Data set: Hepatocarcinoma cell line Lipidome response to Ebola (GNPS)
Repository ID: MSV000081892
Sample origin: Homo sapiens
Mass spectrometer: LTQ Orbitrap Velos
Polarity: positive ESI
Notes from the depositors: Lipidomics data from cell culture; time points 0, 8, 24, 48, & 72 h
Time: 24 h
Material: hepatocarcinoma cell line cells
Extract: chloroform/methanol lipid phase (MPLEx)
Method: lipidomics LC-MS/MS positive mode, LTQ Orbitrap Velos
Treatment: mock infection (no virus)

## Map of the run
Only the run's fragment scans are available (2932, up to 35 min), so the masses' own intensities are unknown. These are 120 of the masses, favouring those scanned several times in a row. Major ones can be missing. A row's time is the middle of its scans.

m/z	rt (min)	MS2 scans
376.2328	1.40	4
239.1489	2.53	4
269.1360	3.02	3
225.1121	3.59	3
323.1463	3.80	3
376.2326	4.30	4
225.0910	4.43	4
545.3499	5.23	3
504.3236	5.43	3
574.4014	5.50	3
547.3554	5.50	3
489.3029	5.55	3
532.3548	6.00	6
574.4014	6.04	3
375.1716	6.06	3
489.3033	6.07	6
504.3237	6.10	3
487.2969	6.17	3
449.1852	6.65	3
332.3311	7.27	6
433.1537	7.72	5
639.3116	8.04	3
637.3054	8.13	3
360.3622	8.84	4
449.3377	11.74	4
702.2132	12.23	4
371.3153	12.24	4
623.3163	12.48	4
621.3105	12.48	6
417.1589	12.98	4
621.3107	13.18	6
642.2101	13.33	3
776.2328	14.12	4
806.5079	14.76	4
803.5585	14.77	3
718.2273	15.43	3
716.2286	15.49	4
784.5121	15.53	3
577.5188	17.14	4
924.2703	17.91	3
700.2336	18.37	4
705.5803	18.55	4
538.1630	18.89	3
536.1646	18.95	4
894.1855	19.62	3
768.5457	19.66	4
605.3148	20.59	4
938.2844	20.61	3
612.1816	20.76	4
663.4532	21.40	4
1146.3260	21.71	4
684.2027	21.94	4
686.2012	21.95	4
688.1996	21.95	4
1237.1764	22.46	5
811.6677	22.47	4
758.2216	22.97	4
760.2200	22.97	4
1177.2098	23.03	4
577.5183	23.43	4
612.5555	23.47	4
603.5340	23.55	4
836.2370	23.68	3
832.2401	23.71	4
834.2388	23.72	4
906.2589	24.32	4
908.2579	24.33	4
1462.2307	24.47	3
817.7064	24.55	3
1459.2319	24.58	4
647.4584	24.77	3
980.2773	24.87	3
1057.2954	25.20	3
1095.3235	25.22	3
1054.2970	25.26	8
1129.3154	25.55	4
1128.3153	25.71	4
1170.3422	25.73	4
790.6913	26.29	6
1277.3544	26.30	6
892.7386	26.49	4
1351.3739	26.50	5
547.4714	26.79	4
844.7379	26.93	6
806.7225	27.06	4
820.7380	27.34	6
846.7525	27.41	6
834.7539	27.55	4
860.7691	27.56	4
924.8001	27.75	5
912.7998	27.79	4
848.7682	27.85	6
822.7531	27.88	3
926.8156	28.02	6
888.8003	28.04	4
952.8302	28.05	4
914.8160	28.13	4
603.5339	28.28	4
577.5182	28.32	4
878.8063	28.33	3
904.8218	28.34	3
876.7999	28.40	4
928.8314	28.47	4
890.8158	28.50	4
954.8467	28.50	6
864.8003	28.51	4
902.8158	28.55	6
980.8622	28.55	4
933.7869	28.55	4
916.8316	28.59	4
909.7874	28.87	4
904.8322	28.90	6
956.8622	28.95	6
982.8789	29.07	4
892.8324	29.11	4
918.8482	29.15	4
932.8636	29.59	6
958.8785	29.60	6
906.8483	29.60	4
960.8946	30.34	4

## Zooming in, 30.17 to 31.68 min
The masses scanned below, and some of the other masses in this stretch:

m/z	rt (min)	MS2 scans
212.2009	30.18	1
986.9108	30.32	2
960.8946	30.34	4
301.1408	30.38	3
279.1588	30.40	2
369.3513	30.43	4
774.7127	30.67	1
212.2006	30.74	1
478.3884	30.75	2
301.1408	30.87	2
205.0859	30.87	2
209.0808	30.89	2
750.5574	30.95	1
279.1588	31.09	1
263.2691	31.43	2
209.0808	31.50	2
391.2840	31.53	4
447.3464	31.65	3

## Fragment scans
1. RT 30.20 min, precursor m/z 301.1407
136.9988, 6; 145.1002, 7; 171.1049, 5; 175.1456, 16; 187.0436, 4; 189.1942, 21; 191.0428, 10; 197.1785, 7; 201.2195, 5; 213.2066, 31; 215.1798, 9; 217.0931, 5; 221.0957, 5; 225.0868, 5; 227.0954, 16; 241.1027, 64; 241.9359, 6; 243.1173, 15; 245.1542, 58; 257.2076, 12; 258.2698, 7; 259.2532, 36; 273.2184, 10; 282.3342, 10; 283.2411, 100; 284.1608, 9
Ion formula C16H22NaO4+; adduct and structure open. This ion alone may not settle the call.

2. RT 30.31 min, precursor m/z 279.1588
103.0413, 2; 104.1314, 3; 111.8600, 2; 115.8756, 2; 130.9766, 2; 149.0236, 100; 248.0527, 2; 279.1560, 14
Ion C16H23O4+, likely [M+H]+ of C16H22O4; structure open. Estimated probability 0.80. Class: Benzene and substituted derivatives.
Possible structures for C16H22O4 [M+H]+ (probability):
  29% Dibutyl phthalate, CCCCOC(=O)c1ccccc1C(=O)OCCCC
  8% Diisobutyl phthalate, CC(C)COC(=O)c1ccccc1C(=O)OCC(C)C
  7% Octyl hydrogen phthalate, CCCCCCCCOC(=O)c1ccccc1C(=O)O
  3% 2-Methyl butyl propyl phthalate, CCCOC(=O)c1ccccc1C(=O)OCC(C)CC
  53% not listed
Annotated peaks:
  149.0236 C8H5O3+

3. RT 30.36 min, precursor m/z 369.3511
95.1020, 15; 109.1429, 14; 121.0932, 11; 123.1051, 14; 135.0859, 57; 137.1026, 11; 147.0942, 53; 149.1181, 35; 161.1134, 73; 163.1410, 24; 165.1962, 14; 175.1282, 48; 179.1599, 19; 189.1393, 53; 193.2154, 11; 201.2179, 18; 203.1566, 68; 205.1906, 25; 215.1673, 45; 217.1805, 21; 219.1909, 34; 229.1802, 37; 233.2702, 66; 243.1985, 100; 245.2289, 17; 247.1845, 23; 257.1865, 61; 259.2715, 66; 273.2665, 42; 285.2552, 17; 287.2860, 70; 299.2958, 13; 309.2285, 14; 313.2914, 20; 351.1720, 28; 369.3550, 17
Ion formula C27H45+; adduct and structure open. This scan alone may not settle the call. Some main peaks are unassigned, so the spectrum may be mixed.

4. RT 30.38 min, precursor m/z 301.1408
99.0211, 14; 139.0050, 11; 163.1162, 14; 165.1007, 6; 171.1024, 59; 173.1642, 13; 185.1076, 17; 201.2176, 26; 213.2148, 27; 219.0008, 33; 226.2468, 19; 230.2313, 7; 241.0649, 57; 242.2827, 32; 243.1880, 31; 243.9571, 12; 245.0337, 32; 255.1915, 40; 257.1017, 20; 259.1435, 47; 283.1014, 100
Ion formula C16H22NaO4+; adduct and structure open. This ion alone may not settle the call.

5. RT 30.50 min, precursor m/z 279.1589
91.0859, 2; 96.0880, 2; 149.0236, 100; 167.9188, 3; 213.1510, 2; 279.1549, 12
Ion C16H23O4+, likely [M+H]+ of C16H22O4; structure open. Estimated probability 0.90. Class: Benzene and substituted derivatives.
Possible structures for C16H22O4 [M+H]+ (probability):
  29% Dibutyl phthalate, CCCCOC(=O)c1ccccc1C(=O)OCCCC
  8% Diisobutyl phthalate, CC(C)COC(=O)c1ccccc1C(=O)OCC(C)C
  7% Octyl hydrogen phthalate, CCCCCCCCOC(=O)c1ccccc1C(=O)O
  3% 2-Methyl butyl propyl phthalate, CCCOC(=O)c1ccccc1C(=O)OCC(C)CC
  53% not listed
Annotated peaks:
  149.0236 C8H5O3+

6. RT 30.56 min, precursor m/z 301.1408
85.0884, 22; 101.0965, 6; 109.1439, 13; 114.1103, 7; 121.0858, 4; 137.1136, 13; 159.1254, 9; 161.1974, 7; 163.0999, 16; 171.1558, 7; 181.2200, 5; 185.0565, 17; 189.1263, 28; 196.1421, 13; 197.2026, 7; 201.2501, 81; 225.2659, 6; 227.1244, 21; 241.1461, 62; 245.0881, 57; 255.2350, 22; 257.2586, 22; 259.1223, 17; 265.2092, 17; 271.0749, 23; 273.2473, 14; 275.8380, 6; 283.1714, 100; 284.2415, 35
Best ion formula, uncertain: C16H22NaO4+. This scan alone may not settle the call.

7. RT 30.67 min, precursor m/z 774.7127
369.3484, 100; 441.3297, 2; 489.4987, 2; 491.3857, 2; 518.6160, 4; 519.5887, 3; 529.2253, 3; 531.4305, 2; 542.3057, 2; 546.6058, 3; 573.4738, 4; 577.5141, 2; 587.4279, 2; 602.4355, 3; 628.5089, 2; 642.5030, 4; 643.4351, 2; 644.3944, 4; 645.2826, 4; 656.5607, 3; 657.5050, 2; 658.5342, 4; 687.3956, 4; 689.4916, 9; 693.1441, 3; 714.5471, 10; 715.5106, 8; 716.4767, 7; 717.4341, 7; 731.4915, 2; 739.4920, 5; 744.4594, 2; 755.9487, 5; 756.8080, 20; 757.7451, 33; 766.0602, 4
Best ion formula, uncertain: C53H92NO2+. This scan alone may not settle the call.

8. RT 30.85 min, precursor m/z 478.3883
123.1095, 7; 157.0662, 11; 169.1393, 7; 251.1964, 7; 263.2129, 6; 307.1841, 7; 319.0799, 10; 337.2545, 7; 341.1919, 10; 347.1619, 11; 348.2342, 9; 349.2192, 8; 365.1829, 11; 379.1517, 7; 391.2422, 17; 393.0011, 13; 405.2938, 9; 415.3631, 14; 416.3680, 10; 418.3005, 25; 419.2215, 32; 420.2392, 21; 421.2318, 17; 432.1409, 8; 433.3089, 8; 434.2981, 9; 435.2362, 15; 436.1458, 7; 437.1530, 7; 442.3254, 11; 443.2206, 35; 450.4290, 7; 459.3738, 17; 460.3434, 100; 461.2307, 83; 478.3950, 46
Best ion formula, uncertain: C29H52NO4+. This scan alone may not settle the call. Some main peaks are unassigned, so the spectrum may be mixed.

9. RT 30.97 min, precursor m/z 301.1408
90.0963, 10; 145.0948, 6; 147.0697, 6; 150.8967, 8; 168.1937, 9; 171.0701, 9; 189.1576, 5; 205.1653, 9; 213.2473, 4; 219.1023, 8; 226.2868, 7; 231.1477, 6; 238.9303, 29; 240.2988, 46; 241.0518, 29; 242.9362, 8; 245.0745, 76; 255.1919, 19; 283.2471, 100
Ion formula C16H22NaO4+; adduct and structure open. This ion alone may not settle the call.

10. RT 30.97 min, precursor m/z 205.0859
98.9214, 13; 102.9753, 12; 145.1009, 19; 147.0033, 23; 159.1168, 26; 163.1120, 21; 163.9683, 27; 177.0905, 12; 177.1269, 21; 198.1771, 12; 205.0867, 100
Best ion formula, uncertain: C12H13O3+. This scan alone may not settle the call.

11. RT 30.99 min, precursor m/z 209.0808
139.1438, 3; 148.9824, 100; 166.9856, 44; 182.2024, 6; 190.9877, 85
Best ion formula, uncertain: C11H13O4+. This scan alone may not settle the call. Some main peaks are unassigned, so the spectrum may be mixed.

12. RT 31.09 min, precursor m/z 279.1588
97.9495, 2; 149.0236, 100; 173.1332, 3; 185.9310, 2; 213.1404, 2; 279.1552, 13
Ion C16H23O4+, likely [M+H]+ of C16H22O4; structure open. Estimated probability 0.77. Class: Benzene and substituted derivatives.
Possible structures for C16H22O4 [M+H]+ (probability):
  27% Diisobutyl phthalate, CC(C)COC(=O)c1ccccc1C(=O)OCC(C)C
  9% Dibutyl phthalate, CCCCOC(=O)c1ccccc1C(=O)OCCCC
  7% Octyl hydrogen phthalate, CCCCCCCCOC(=O)c1ccccc1C(=O)O
  57% not listed
Annotated peaks:
  149.0236 C8H5O3+

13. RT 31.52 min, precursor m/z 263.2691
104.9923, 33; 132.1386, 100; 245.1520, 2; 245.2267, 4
Best ion formula, uncertain: C14H35N2O2+. Estimated probability 0.74.
Annotated peaks:
  132.1386 C7H18NO+

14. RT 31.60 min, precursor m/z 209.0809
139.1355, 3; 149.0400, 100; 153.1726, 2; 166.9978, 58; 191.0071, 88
Best ion formula, uncertain: C11H13O4+. This scan alone may not settle the call. Some main peaks are unassigned, so the spectrum may be mixed.

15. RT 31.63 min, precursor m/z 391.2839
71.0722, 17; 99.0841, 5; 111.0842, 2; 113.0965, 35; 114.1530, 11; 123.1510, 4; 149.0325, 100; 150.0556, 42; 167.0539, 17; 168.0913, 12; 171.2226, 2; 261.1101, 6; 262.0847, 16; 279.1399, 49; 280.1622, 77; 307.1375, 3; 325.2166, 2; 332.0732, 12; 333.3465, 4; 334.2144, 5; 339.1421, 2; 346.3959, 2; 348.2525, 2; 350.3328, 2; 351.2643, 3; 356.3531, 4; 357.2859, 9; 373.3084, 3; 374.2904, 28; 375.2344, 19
Best ion formula, uncertain: C24H39O4+. Some main peaks are unassigned, so the spectrum may be mixed.

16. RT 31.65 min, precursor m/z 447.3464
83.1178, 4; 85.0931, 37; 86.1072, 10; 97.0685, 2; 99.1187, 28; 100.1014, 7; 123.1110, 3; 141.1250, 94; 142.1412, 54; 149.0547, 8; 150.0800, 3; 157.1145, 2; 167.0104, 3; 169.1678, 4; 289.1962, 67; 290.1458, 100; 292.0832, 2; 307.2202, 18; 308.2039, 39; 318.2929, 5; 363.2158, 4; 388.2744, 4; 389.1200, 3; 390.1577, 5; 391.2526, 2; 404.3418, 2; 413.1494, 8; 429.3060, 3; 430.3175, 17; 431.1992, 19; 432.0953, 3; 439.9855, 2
Best ion formula, uncertain: C28H47O4+. This scan alone may not settle the call. Some main peaks are unassigned, so the spectrum may be mixed.

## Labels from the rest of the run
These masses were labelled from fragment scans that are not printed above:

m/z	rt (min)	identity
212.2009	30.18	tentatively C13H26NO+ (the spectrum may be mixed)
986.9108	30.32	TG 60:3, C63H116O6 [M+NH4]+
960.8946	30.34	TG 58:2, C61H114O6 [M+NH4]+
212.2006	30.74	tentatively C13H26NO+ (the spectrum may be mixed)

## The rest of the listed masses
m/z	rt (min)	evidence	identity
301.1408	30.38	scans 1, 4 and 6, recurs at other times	probably C16H22NaO4+ (perhaps background, or a peak's tail)
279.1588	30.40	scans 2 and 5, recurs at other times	probably C16H22O4 [M+H]+ (perhaps background, or a peak's tail)
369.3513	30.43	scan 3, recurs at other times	probably C27H45+ (the spectrum may be mixed) (perhaps background, or a peak's tail)
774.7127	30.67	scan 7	tentatively C53H92NO2+
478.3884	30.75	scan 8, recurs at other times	tentatively C29H52NO4+ (the spectrum may be mixed) (perhaps background, or a peak's tail)
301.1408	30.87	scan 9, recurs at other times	probably C16H22NaO4+ (perhaps background, or a peak's tail)
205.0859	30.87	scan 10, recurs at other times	tentatively C12H13O3+ (perhaps background, or a peak's tail)
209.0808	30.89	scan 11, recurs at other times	tentatively C11H13O4+ (the spectrum may be mixed) (perhaps background, or a peak's tail)
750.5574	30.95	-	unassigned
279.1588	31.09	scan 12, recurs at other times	probably C16H22O4 [M+H]+ (perhaps background, or a peak's tail)
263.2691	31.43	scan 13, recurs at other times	tentatively C14H35N2O2+ (perhaps background, or a peak's tail)
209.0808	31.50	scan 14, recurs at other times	tentatively C11H13O4+ (the spectrum may be mixed) (perhaps background, or a peak's tail)
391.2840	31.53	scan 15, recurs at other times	tentatively C24H39O4+ (the spectrum may be mixed) (perhaps background, or a peak's tail)
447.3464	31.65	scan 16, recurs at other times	tentatively C28H47O4+ (the spectrum may be mixed) (perhaps background, or a peak's tail)